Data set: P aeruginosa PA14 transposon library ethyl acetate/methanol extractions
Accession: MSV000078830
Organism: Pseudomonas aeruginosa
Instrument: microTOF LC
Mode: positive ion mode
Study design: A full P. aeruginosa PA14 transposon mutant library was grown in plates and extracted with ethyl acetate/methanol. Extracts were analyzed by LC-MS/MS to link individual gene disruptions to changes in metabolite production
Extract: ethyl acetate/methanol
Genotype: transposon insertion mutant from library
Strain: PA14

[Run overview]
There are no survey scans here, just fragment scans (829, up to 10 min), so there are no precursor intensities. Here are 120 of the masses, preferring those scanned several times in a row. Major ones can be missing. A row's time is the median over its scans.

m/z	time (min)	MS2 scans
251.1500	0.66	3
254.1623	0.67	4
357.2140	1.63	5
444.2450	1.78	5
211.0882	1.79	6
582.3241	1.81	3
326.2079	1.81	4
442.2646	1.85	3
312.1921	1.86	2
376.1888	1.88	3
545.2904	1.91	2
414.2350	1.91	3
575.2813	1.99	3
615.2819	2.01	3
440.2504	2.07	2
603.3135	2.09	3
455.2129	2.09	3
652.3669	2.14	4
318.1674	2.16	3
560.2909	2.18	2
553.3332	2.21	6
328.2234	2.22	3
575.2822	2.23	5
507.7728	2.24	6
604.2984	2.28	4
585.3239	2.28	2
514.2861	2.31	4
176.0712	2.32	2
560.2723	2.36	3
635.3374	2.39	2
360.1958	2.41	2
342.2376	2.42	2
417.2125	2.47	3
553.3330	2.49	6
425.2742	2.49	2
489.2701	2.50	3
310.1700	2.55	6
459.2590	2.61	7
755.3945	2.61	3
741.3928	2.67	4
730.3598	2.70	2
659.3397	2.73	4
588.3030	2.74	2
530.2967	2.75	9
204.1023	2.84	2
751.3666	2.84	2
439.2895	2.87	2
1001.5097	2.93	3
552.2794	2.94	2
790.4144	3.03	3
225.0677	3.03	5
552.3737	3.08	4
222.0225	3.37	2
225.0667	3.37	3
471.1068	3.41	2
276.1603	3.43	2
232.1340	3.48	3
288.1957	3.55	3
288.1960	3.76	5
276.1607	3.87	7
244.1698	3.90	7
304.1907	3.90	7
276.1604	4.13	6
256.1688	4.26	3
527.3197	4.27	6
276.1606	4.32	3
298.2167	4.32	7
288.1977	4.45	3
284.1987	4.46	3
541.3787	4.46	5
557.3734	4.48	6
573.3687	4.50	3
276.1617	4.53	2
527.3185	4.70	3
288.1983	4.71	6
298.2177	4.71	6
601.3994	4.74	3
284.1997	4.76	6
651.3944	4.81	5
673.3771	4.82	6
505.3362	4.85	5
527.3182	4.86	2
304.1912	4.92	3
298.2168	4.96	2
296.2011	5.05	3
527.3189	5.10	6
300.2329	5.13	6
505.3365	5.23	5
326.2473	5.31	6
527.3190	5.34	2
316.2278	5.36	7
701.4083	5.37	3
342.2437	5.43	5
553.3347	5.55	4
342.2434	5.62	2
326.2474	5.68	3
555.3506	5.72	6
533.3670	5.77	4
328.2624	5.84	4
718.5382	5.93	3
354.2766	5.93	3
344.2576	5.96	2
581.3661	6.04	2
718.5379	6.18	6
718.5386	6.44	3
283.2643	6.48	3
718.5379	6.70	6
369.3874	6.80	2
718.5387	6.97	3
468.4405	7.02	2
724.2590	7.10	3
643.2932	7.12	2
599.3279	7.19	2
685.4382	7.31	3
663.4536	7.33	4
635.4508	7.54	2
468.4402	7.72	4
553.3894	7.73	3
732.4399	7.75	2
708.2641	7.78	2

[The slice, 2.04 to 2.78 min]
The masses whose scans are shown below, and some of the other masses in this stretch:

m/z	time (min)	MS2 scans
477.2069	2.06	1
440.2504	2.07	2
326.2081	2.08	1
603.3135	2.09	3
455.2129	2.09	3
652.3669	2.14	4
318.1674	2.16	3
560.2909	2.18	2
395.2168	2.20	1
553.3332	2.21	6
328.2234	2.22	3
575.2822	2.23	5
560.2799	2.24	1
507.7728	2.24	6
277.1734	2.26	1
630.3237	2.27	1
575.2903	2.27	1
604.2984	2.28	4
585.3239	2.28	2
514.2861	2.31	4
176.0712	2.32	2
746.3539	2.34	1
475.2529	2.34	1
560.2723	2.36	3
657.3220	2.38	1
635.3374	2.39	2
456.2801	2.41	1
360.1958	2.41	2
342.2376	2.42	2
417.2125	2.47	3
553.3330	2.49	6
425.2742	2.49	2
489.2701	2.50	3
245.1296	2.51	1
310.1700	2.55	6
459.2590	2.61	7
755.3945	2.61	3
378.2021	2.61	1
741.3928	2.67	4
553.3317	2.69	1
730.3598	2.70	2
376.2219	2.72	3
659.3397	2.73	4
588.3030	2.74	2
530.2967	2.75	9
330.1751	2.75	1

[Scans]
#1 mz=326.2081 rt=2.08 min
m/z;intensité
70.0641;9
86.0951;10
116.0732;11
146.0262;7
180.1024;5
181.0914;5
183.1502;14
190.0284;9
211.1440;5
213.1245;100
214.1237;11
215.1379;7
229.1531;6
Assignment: [M+H]+ of C16H27N3O4; a weak lead is Ile-Pro-Pro, CCC(C)C(N)C(=O)N1CCCC1C(=O)N1CCCC1C(=O)O or something close to it. Class: Polypeptides.
Annotated peaks:
- 70.0641 = C4H8N+
- 86.0951 = C5H12N+
- 180.1024 = C10H14NO2+
- 183.1502 = C10H19N2O+
- 211.1440 = C11H19N2O2+
- 213.1245 = C10H17N2O3+
- 214.1237 = C14H16NO+
- 215.1379 = C10H19N2O3+
- 229.1531 = C11H21N2O3+ (loss of C5H7NO)
Structure candidates for C16H27N3O4 [M+H]+, most likely first:
- Ile-Pro-Pro, CCC(C)C(N)C(=O)N1CCCC1C(=O)N1CCCC1C(=O)O, p=0.37
- Leu-Pro-Pro, CC(C)CC(N)C(=O)N1CCCC1C(=O)N1CCCC1C(=O)O, p=0.30
- none of these, p=0.33

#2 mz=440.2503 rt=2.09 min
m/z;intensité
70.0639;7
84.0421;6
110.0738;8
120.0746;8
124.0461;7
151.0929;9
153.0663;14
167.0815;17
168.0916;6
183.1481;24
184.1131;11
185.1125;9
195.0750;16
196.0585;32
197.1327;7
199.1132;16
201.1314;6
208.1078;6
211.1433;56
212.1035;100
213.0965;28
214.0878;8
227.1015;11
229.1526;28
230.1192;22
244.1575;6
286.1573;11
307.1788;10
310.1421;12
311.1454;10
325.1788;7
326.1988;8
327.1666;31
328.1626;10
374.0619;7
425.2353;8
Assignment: C20H34N5O6+; most likely C20H33N5O6 as [M+H]+. No structure assigned. A better scan would help confirm this.
Annotated peaks:
- 70.0639 = C4H8N+
- 153.0663 = C7H9N2O2+
- 167.0815 = C8H11N2O2+
- 183.1481 = C10H19N2O+
- 184.1131 = C13H14N+
- 197.1327 = C15H17+
- 199.1132 = C14H15O+
- 208.1078 = C10H14N3O2+
- 211.1433 = C11H19N2O2+
- 212.1035 = C9H14N3O3+
- 213.0965 = C8H13N4O3+
- 214.0878 = C13H12NO2+
- 227.1015 = C10H15N2O4+
- 229.1526 = C11H21N2O3+
- 230.1192 = C14H16NO2+
- 244.1575 = C13H18N5+
- 311.1454 = C16H23O6+
Structure candidates for C20H33N5O6 [M+H]+, most likely first:
- CCC(C)C(N)C(=O)N1CCCC1C(=O)NC(CC(N)=O)C(=O)N1CCCC1C(=O)O (in silico), p=0.05
- CC(C)CC(N)C(=O)N1CCCC1C(=O)NC(CC(N)=O)C(=O)N1CCCC1C(=O)O (in silico), p=0.05
- none of these, p=0.90

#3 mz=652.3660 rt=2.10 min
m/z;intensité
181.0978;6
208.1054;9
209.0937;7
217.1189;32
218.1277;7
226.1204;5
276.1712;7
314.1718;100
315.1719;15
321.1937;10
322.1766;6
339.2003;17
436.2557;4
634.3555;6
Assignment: C30H50N7O9+; most likely C30H49N7O9 as [M+H]+. No structure assigned.
Annotated peaks:
- 181.0978 = C9H13N2O2+
- 218.1277 = C12H16N3O+
- 276.1712 = C15H22N3O2+
- 634.3555 = C30H48N7O8+ (loss of H2O)
Structure candidates for C30H49N7O9 [M+H]+, most likely first:
- CC(C)CC(NC(=O)C1CCCN1C(=O)C(N)CCC(N)=O)C(=O)N1CCCC1C(=O)N1CCCC1C(=O)NC(C(=O)O)C(C)O (in silico), p=0.13
- none of these, p=0.87

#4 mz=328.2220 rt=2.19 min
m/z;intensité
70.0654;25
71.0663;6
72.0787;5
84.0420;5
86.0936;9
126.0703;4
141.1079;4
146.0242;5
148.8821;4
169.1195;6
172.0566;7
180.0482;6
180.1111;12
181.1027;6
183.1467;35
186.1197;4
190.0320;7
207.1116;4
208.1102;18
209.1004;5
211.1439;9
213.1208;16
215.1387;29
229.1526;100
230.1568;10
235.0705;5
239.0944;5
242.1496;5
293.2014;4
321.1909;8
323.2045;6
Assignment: C16H30N3O4+; most likely C16H29N3O4 as [M+H]+. No structure assigned.
Annotated peaks:
- 70.0654 = C4H8N+
- 181.1027 = C14H13+
- 211.1439 = C11H19N2O2+
- 213.1208 = C10H17N2O3+
- 215.1387 = C10H19N2O3+
- 229.1526 = C11H21N2O3+ (loss of C5H9NO)
- 242.1496 = C11H20N3O3+ (loss of C5H10O)
Structure candidates for C16H29N3O4 [M+H]+, most likely first:
- Diprotin B, CC(C)CC(NC(=O)C1CCCN1C(=O)C(N)C(C)C)C(=O)O, p=0.14
- CCC(C)C(NC(=O)C1CCCN1C(=O)C(N)C(C)C)C(=O)O, p=0.10
- none of these, p=0.76

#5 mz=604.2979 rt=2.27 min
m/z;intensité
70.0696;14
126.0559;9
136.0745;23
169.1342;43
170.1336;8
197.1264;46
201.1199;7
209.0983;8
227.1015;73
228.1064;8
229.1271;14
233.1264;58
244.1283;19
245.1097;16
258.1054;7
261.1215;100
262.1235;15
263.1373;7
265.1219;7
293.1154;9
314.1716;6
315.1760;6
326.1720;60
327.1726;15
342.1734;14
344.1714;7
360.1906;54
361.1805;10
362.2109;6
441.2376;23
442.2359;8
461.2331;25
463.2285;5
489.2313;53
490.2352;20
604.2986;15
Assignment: [M+H]+ of C29H41N5O9; a weak lead is beta-casochemotide-1, CC(C)C(NC(=O)C1CCCN1C(=O)C(N)Cc1ccc(O)cc1)C(=O)NC(CCC(=O)O)C(=O)N1CCCC1C(=O)O or something close to it. A better scan would help confirm this.
Annotated peaks:
- 126.0559 = C6H8NO2+
- 136.0745 = C8H10NO+
- 169.1342 = C9H17N2O+
- 209.0983 = C15H13O+
- 227.1015 = C10H15N2O4+
- 229.1271 = C9H17N4O3+
- 244.1283 = C10H18N3O4+
- 265.1219 = C18H17O2+
- 361.1805 = C24H25O3+
- 442.2359 = C24H32N3O5+
- 461.2331 = C24H33N2O7+
- 489.2313 = C24H33N4O7+
- 604.2986 = precursor
Structure candidates for C29H41N5O9 [M+H]+, most likely first:
- beta-casochemotide-1, CC(C)C(NC(=O)C1CCCN1C(=O)C(N)Cc1ccc(O)cc1)C(=O)NC(CCC(=O)O)C(=O)N1CCCC1C(=O)O, p=0.37
- none of these, p=0.63

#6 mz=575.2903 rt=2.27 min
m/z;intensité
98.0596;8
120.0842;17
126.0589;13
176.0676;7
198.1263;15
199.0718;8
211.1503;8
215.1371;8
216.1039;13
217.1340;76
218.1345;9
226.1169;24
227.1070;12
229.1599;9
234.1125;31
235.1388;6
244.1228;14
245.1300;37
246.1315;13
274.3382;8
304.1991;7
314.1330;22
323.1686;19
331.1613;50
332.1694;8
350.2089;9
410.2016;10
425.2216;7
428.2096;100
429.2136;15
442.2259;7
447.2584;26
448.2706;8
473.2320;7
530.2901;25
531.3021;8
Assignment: [M+H]+ of C27H38N6O8; probably NC(=O)CCC(NC(=O)C1CCCN1C(=O)C1CCCN1C(=O)C(N)Cc1ccccc1)C(=O)NC(CO)C(=O)O or a near isomer. Class: Polypeptides. A better scan would help confirm this.
Annotated peaks:
- 98.0596 = C5H8NO+
- 176.0676 = C5H10N3O4+
- 198.1263 = C14H16N+
- 216.1039 = C13H14NO2+
- 217.1340 = C13H17N2O+
- 227.1070 = C15H15O2+
- 229.1599 = C16H21O+
- 234.1125 = C13H16NO3+
- 235.1388 = C8H19N4O4+
- 244.1228 = C5H18N5O6+

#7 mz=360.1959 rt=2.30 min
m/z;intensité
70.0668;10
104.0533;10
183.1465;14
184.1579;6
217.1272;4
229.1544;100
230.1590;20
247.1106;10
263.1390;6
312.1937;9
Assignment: Ion formula probably C16H30N3O4S+.
Annotated peaks:
- 70.0668 = C4H8N+
- 104.0533 = C4H10NS+
- 217.1272 = C11H21O2S+
- 229.1544 = C11H21N2O3+
- 247.1106 = C10H19N2O3S+
- 263.1390 = C14H19N2O3+
Structure candidates for C16H29N3O4S [M+H]+, most likely first:
- Met-Pro-Ile, CCC(C)C(NC(=O)C1CCCN1C(=O)C(N)CCSC)C(=O)O, p=0.24
- CSCCC(N)C(=O)N1CCC(C(=O)NC(C(=O)O)C(C)C)CC1, p=0.21
- Met-Pro-Leu, CSCCC(N)C(=O)N1CCCC1C(=O)NC(CC(C)C)C(=O)O, p=0.05
- CSCCC(N)C(=O)NCC1CCC(C(=O)NC(C)C(=O)O)CC1, p=0.04
- none of these, p=0.46

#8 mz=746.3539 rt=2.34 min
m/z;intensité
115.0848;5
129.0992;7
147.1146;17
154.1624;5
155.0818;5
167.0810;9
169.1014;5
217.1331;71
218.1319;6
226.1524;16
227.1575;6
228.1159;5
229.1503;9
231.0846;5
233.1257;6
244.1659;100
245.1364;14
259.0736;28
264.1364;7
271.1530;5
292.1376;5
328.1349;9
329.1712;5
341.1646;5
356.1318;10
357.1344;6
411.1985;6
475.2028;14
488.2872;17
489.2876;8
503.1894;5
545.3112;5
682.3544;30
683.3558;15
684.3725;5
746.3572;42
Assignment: C35H52N7O9S+; most likely C35H51N7O9S as [M+H]+. No structure assigned. Class: Polypeptides.
Annotated peaks:
- 147.1146 = C6H15N2O2+
- 155.0818 = C7H11N2O2+
- 167.0810 = C8H11N2O2+
- 169.1014 = C13H13+
- 217.1331 = C13H17N2O+
- 218.1319 = C9H20N3OS+
- 228.1159 = C10H18N3OS+
- 229.1503 = C10H21N4S+
- 244.1659 = C11H22N3O3+
- 684.3725 = C34H50N7O8+ (loss of CH2OS)
- 746.3572 = precursor
Structure candidates for C35H51N7O9S [M+H]+, most likely first:
- CS(=O)CCC(NC(=O)C1CCC(=O)N1)C(=O)N1CCCC1C(=O)NC(Cc1ccccc1)C(=O)N1CCCC1C(=O)NC(CCCCN)C(=O)O (in silico), p=0.19
- none of these, p=0.81

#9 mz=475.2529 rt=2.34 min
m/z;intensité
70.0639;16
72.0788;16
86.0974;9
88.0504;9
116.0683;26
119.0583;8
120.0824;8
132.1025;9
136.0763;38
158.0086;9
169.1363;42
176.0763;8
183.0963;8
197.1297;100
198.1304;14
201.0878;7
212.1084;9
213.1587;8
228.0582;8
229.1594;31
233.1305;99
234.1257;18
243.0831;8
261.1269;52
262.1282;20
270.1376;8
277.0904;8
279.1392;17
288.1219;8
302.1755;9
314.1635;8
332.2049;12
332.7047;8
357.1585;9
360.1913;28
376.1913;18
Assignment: C24H35N4O6+; most likely C24H34N4O6 as [M+H]+. No structure assigned. A better scan would help confirm this.
Annotated peaks:
- 70.0639 = C4H8N+
- 86.0974 = C5H12N+
- 120.0824 = C8H10N+
- 132.1025 = C6H14NO2+
- 136.0763 = C8H10NO+
- 158.0086 = C5H4NO5+
- 183.0963 = C5H15N2O5+
- 197.1297 = C10H17N2O2+
- 201.0878 = C8H13N2O4+
- 212.1084 = C14H14NO+
- 213.1587 = C11H21N2O2+
- 229.1594 = C16H21O+
- 243.0831 = C18H11O+
- 261.1269 = C19H17O+
- 277.0904 = C12H13N4O4+
- 279.1392 = C19H19O2+
- 302.1755 = C18H24NO3+
- 314.1635 = C21H20N3+
- 332.2049 = C16H30NO6+
- 360.1913 = C19H26N3O4+
Structure candidates for C24H34N4O6 [M+H]+, most likely first:
- CC(C)C(N)C(=O)N1CCCC1C(=O)NC(Cc1ccc(O)cc1)C(=O)N1CCCC1C(=O)O (in silico), p=0.14
- none of these, p=0.86

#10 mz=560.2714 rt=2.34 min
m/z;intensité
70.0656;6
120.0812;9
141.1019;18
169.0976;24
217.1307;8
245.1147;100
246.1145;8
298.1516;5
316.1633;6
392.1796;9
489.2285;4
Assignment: [M+H]+ of C27H37N5O8; probably CC(N)C(=O)N1CCCC1C(=O)NC(Cc1ccccc1)C(=O)N1CCCC1C(=O)NC(CCC(=O)O)C(=O)O or a near isomer. Class: Polypeptides.
Annotated peaks:
- 70.0656 = C4H8N+
- 120.0812 = C8H10N+
- 141.1019 = C7H13N2O+
- 169.0976 = C8H13N2O2+
- 217.1307 = C8H17N4O3+

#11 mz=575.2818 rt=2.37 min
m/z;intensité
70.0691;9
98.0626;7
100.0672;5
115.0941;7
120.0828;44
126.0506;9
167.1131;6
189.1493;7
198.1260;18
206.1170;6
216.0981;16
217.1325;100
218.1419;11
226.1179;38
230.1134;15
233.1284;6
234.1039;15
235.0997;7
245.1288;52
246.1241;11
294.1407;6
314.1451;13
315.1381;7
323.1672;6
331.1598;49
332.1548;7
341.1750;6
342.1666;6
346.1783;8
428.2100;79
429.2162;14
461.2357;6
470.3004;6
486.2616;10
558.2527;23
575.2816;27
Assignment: [M+H]+ of C27H38N6O8; probably NC(=O)CCC(NC(=O)C1CCCN1C(=O)C1CCCN1C(=O)C(N)Cc1ccccc1)C(=O)NC(CO)C(=O)O or a near isomer.
Annotated peaks:
- 167.1131 = C4H15N4O3+
- 189.1493 = C10H21O3+
- 206.1170 = C12H16NO2+
- 216.0981 = C8H14N3O4+
- 217.1325 = C13H17N2O+
- 226.1179 = C10H16N3O3+
- 230.1134 = C9H16N3O4+
- 233.1284 = C13H17N2O2+
- 234.1039 = C15H12N3+
- 235.0997 = C14H11N4+
- 245.1288 = C14H17N2O2+
- 246.1241 = C13H16N3O2+
- 294.1407 = C9H20N5O6+
- 314.1451 = C12H20N5O5+
- 332.1548 = C12H22N5O6+
- 486.2616 = C26H36N3O6+ (loss of CH3N3O2)
- 558.2527 = C27H36N5O8+ (loss of NH3)
- 575.2816 = precursor

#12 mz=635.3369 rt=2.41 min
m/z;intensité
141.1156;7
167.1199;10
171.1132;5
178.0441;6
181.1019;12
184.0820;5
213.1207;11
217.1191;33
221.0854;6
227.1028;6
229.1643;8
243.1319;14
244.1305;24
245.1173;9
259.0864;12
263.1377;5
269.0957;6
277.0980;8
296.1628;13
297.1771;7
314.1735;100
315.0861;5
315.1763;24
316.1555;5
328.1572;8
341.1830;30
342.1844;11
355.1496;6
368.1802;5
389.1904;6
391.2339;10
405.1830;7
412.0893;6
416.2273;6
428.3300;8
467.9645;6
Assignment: Ion formula probably C30H47N6O9+. A better scan would help confirm this.
Annotated peaks:
- 171.1132 = C8H15N2O2+
- 181.1019 = C14H13+
- 213.1207 = C5H17N4O5+
- 221.0854 = C6H13N4O5+
- 229.1643 = C10H21N4O2+
- 297.1771 = C10H25N4O6+
- 405.1830 = C17H29N2O9+
- 428.3300 = C26H42N3O2+

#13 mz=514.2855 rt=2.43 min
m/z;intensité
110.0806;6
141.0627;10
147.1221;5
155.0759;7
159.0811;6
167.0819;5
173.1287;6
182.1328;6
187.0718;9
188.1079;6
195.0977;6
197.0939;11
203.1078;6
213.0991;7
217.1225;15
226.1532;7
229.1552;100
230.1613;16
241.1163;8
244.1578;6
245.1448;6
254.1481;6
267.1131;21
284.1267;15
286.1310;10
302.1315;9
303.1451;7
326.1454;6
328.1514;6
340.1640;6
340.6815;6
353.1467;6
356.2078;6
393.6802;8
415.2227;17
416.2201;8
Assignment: Ion formula probably C23H40N5O8+. A better scan would help confirm this.
Annotated peaks:
- 147.1221 = C5H15N4O+
- 159.0811 = C11H11O+
- 167.0819 = C8H11N2O2+
- 173.1287 = C8H17N2O2+
- 187.0718 = C7H11N2O4+
- 188.1079 = C12H14NO+
- 195.0977 = C6H15N2O5+
- 203.1078 = C13H15O2+
- 217.1225 = C14H17O2+
- 229.1552 = C11H21N2O3+
- 244.1578 = C13H18N5+
- 267.1131 = C16H15N2O2+
- 284.1267 = C12H18N3O5+
- 286.1310 = C13H20NO6+
- 303.1451 = C14H23O7+
- 326.1454 = C13H20N5O5+
- 328.1514 = C14H22N3O6+
- 340.1640 = C14H22N5O5+
- 356.2078 = C18H30NO6+
- 416.2201 = C22H30N3O5+

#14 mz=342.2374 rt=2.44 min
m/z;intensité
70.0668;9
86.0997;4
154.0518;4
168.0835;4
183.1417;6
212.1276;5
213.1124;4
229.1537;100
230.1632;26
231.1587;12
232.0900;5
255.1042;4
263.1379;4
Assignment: [M+H]+ of C17H31N3O4; a weak lead is diprotin A, CCC(C)C(N)C(=O)N1CCCC1C(=O)NC(C(=O)O)C(C)CC or something close to it.
Annotated peaks:
- 70.0668 = C4H8N+
- 212.1276 = C11H18NO3+
- 213.1124 = C11H17O4+
- 229.1537 = C11H21N2O3+
- 230.1632 = C14H20N3+
Structure candidates for C17H31N3O4 [M+H]+, most likely first:
- diprotin A, CCC(C)C(N)C(=O)N1CCCC1C(=O)NC(C(=O)O)C(C)CC, p=0.35
- Ile-Pro-Leu, CCC(C)C(N)C(=O)N1CCCC1C(=O)NC(CC(C)C)C(=O)O, p=0.04
- CCC(C)C(N)C(=O)N1CCC(C(=O)NC(C(=O)O)C(C)C)CC1, p=0.03
- none of these, p=0.58

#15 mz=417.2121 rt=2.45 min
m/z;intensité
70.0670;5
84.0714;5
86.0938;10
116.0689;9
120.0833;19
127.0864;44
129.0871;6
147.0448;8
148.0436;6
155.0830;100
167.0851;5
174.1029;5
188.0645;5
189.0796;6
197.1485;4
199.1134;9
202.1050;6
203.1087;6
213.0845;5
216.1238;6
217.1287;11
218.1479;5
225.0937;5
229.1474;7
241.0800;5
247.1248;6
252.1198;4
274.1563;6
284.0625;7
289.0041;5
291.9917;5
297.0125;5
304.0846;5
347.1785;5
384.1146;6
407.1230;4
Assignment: C21H29N4O5+; most likely C21H28N4O5 as [M+H]+. No structure assigned. A better scan would help confirm this.
Annotated peaks:
- 70.0670 = C4H8N+
- 127.0864 = C6H11N2O+
- 147.0448 = C9H7O2+
- 155.0830 = C7H11N2O2+
- 167.0851 = C13H11+
- 174.1029 = C10H12N3+
- 188.0645 = C6H10N3O4+
- 199.1134 = C14H15O+
- 203.1087 = C13H15O2+
- 213.0845 = C9H13N2O4+
- 216.1238 = C10H18NO4+
- 217.1287 = C8H17N4O3+
- 218.1479 = C9H20N3O3+
- 229.1474 = C13H17N4+
- 241.0800 = C10H13N2O5+
Structure candidates for C21H28N4O5 [M+H]+, most likely first:
- NCC(=O)N1CCCC1C(=O)NC(Cc1ccccc1)C(=O)N1CCCC1C(=O)O (in silico), p=0.12
- none of these, p=0.88

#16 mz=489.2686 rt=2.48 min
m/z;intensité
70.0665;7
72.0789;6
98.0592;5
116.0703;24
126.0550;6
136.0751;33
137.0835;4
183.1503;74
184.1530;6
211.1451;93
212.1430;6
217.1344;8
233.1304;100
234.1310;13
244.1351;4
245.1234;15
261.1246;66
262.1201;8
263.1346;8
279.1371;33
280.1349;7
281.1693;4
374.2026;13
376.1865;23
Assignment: [M+H]+ of C25H36N4O6; a weak lead is CC(C)CC(N)C(=O)N1CCCC1C(=O)NC(Cc1ccc(O)cc1)C(=O)N1CCCC1C(=O)O or something close to it.
Annotated peaks:
- 70.0665 = C4H8N+
- 72.0789 = C4H10N+
- 98.0592 = C5H8NO+
- 116.0703 = C5H10NO2+
- 126.0550 = C6H8NO2+
- 136.0751 = C8H10NO+
- 183.1503 = C10H19N2O+
- 211.1451 = C11H19N2O2+
- 212.1430 = C15H18N+
- 217.1344 = C13H17N2O+
- 244.1351 = C15H18NO2+
- 245.1234 = C9H17N4O4+
- 263.1346 = C9H19N4O5+
- 280.1349 = C18H18NO2+
- 281.1693 = C11H25N2O6+
Structure candidates for C25H36N4O6 [M+H]+, most likely first:
- CC(C)CC(N)C(=O)N1CCCC1C(=O)NC(Cc1ccc(O)cc1)C(=O)N1CCCC1C(=O)O, p=0.34
- CCC(C)C(N)C(=O)N1CCCC1C(=O)NC(Cc1ccc(O)cc1)C(=O)N1CCCC1C(=O)O (in silico), p=0.06
- none of these, p=0.60

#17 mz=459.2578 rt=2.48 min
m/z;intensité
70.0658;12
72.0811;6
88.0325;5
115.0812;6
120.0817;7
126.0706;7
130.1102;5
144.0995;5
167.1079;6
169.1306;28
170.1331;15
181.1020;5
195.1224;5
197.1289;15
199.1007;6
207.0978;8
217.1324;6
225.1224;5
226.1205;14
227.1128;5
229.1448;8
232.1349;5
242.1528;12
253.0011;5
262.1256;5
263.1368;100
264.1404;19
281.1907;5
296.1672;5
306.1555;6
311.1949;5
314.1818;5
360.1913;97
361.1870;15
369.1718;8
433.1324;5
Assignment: Ion formula probably C24H35N4O5+. A better scan would help confirm this.
Annotated peaks:
- 70.0658 = C4H8N+
- 72.0811 = C4H10N+
- 120.0817 = C8H10N+
- 167.1079 = C10H15O2+
- 181.1020 = C14H13+
- 197.1289 = C10H17N2O2+
- 207.0978 = C7H15N2O5+
- 217.1324 = C13H17N2O+
- 225.1224 = C11H17N2O3+
- 227.1128 = C9H15N4O3+
- 232.1349 = C14H18NO2+
- 242.1528 = C16H20NO+
- 281.1907 = C20H25O+
- 296.1672 = C19H22NO2+
- 311.1949 = C16H27N2O4+
- 360.1913 = C19H26N3O4+ (loss of C5H9NO)
- 369.1718 = C22H25O5+ (loss of C2H10N4)
Structure candidates for C24H34N4O5 [M+H]+, most likely first:
- CC(C)C(N)C(=O)N1CCCC1C(=O)N1CCCC1C(=O)NC(Cc1ccccc1)C(=O)O (in silico), p=0.07
- CC(C)C(NC(=O)C1CCCN1)C(=O)N1CCCC1C(=O)NC(Cc1ccccc1)C(=O)O (in silico), p=0.03
- none of these, p=0.90

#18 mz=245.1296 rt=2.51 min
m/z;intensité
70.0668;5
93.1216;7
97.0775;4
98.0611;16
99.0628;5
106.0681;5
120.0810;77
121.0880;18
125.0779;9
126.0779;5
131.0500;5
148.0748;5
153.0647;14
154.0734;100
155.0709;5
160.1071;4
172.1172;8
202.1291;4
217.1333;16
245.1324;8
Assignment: [M+H]+ of C14H16N2O2; probably cyclo(L-Phe-D-Pro), O=C1NC(Cc2ccccc2)C(=O)N2CCCC12 or a near isomer. A better scan would help confirm this.
Annotated peaks:
- 70.0668 = C4H8N+
- 97.0775 = C5H9N2+
- 98.0611 = C5H8NO+
- 120.0810 = C8H10N+
- 131.0500 = C9H7O+
- 148.0748 = C9H10NO+ (loss of C5H7NO)
- 153.0647 = C7H9N2O2+ (loss of C7H8)
- 217.1333 = C13H17N2O+ (loss of CO)
Structure candidates for C14H16N2O2 [M+H]+, most likely first:
- cyclo(L-Phe-D-Pro), O=C1NC(Cc2ccccc2)C(=O)N2CCCC12, p=0.40
- none of these, p=0.60

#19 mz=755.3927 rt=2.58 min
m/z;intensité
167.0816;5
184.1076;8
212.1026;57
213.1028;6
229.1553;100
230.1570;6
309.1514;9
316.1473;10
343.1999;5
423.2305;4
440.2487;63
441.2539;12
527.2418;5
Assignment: C33H55N8O12+; most likely C33H54N8O12 as [M+H]+. No structure assigned.
Annotated peaks:
- 167.0816 = C8H11N2O2+
- 184.1076 = C8H14N3O2+
- 212.1026 = C9H14N3O3+
- 213.1028 = C13H13N2O+
- 229.1553 = C11H21N2O3+

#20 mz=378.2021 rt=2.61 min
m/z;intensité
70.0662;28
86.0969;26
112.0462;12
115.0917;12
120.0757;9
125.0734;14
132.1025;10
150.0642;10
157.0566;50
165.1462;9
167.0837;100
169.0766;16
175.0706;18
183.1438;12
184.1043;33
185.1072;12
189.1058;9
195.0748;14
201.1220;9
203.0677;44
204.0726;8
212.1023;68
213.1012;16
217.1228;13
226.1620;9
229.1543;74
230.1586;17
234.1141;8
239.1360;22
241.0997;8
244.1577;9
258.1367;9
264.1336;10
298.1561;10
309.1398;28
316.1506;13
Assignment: Reads as magnesium adduct ion (MgC18H30N2O5+).

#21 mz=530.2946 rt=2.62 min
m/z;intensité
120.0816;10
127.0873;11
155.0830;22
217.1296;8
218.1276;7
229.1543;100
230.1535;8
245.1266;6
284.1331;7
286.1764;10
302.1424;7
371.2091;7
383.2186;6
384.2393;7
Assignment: Ion formula probably C27H40N5O6+. A better scan would help confirm this.
Annotated peaks:
- 120.0816 = C8H10N+
- 127.0873 = C6H11N2O+
- 155.0830 = C7H11N2O2+
- 217.1296 = C8H17N4O3+
- 218.1276 = C12H16N3O+
- 229.1543 = C11H21N2O3+
- 230.1535 = C15H20NO+
- 284.1331 = C11H18N5O4+
- 286.1764 = C13H24N3O4+
- 302.1424 = C11H20N5O5+
- 384.2393 = C21H30N5O2+
Structure candidates for C27H39N5O6 [M+H]+, most likely first:
- CCC(C)C(NC(=O)C1CCCN1C(=O)CNC(=O)C1CCCN1C(=O)C(N)Cc1ccccc1)C(=O)O, p=0.20
- CC(C)CC(NC(=O)C1CCCN1C(=O)CNC(=O)C1CCCN1C(=O)C(N)Cc1ccccc1)C(=O)O (in silico), p=0.04
- none of these, p=0.76

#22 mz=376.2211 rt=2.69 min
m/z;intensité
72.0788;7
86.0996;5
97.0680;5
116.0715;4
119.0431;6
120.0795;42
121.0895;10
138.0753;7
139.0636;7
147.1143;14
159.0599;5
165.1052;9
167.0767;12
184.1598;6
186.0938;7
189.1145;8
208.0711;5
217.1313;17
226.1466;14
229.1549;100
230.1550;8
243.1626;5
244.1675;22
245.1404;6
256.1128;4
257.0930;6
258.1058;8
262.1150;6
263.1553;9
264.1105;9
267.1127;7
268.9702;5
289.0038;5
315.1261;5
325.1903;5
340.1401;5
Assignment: Ion formula probably C20H30N3O4+.
Annotated peaks:
- 116.0715 = C5H10NO2+
- 120.0795 = C8H10N+
- 138.0753 = C4H12NO4+
- 147.1143 = C6H15N2O2+
- 208.0711 = C9H10N3O3+
- 229.1549 = C11H21N2O3+
- 230.1550 = C15H20NO+
- 263.1553 = C18H19N2+
Structure candidates for C20H29N3O4 [M+H]+, most likely first:
- Phe-Pro-Ile, CCC(C)C(NC(=O)C1CCCN1C(=O)C(N)Cc1ccccc1)C(=O)O, p=0.38
- CC(C)C(NC(=O)C1CCN(C(=O)C(N)Cc2ccccc2)CC1)C(=O)O, p=0.05
- none of these, p=0.57

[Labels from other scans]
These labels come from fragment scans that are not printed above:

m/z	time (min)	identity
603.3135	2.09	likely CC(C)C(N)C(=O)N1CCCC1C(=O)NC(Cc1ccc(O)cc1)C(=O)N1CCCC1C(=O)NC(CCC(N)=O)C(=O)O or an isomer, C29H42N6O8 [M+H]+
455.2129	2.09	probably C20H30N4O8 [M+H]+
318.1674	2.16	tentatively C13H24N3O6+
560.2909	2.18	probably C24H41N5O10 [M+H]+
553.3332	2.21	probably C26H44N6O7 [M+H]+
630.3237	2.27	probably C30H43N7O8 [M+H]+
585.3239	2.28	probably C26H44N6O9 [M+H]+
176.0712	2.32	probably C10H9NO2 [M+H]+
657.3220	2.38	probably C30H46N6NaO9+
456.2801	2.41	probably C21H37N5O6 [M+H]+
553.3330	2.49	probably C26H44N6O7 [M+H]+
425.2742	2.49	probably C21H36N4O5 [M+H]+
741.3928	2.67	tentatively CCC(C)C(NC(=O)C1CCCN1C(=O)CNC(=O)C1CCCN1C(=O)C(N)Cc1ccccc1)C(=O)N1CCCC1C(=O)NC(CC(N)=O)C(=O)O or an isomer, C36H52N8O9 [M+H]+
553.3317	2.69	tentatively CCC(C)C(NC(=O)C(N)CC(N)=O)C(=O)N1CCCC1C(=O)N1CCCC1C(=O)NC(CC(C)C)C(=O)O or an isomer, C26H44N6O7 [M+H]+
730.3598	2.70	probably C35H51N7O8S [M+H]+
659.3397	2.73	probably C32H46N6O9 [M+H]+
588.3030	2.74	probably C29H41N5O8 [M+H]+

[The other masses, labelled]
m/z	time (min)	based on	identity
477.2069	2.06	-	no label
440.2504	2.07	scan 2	probably C20H33N5O6 [M+H]+
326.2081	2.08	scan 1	tentatively Ile-Pro-Pro or an isomer, C16H27N3O4 [M+H]+
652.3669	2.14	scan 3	probably C30H49N7O9 [M+H]+
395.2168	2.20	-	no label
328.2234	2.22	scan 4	probably C16H29N3O4 [M+H]+
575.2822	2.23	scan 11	likely NC(=O)CCC(NC(=O)C1CCCN1C(=O)C1CCCN1C(=O)C(N)Cc1ccccc1)C(=O)NC(CO)C(=O)O or an isomer, C27H38N6O8 [M+H]+
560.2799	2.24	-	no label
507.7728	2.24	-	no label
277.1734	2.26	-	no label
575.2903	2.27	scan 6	likely NC(=O)CCC(NC(=O)C1CCCN1C(=O)C1CCCN1C(=O)C(N)Cc1ccccc1)C(=O)NC(CO)C(=O)O or an isomer, C27H38N6O8 [M+H]+
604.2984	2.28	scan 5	tentatively beta-casochemotide-1 or an isomer, C29H41N5O9 [M+H]+
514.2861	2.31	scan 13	tentatively C23H40N5O8+
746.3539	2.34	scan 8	probably C35H51N7O9S [M+H]+
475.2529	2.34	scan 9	probably C24H34N4O6 [M+H]+
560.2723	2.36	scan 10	likely CC(N)C(=O)N1CCCC1C(=O)NC(Cc1ccccc1)C(=O)N1CCCC1C(=O)NC(CCC(=O)O)C(=O)O or an isomer, C27H37N5O8 [M+H]+
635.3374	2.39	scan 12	tentatively C30H47N6O9+
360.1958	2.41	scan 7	tentatively C16H30N3O4S+
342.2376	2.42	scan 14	tentatively diprotin A or an isomer, C17H31N3O4 [M+H]+
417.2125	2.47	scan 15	probably C21H28N4O5 [M+H]+
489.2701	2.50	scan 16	tentatively CC(C)CC(N)C(=O)N1CCCC1C(=O)NC(Cc1ccc(O)cc1)C(=O)N1CCCC1C(=O)O or an isomer, C25H36N4O6 [M+H]+
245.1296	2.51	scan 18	likely cyclo(L-Phe-D-Pro) or an isomer, C14H16N2O2 [M+H]+
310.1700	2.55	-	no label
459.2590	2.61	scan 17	tentatively C24H35N4O5+
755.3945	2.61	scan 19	probably C33H54N8O12 [M+H]+
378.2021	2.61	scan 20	probably a magnesium adduct ion
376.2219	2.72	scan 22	tentatively C20H30N3O4+
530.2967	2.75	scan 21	tentatively C27H40N5O6+
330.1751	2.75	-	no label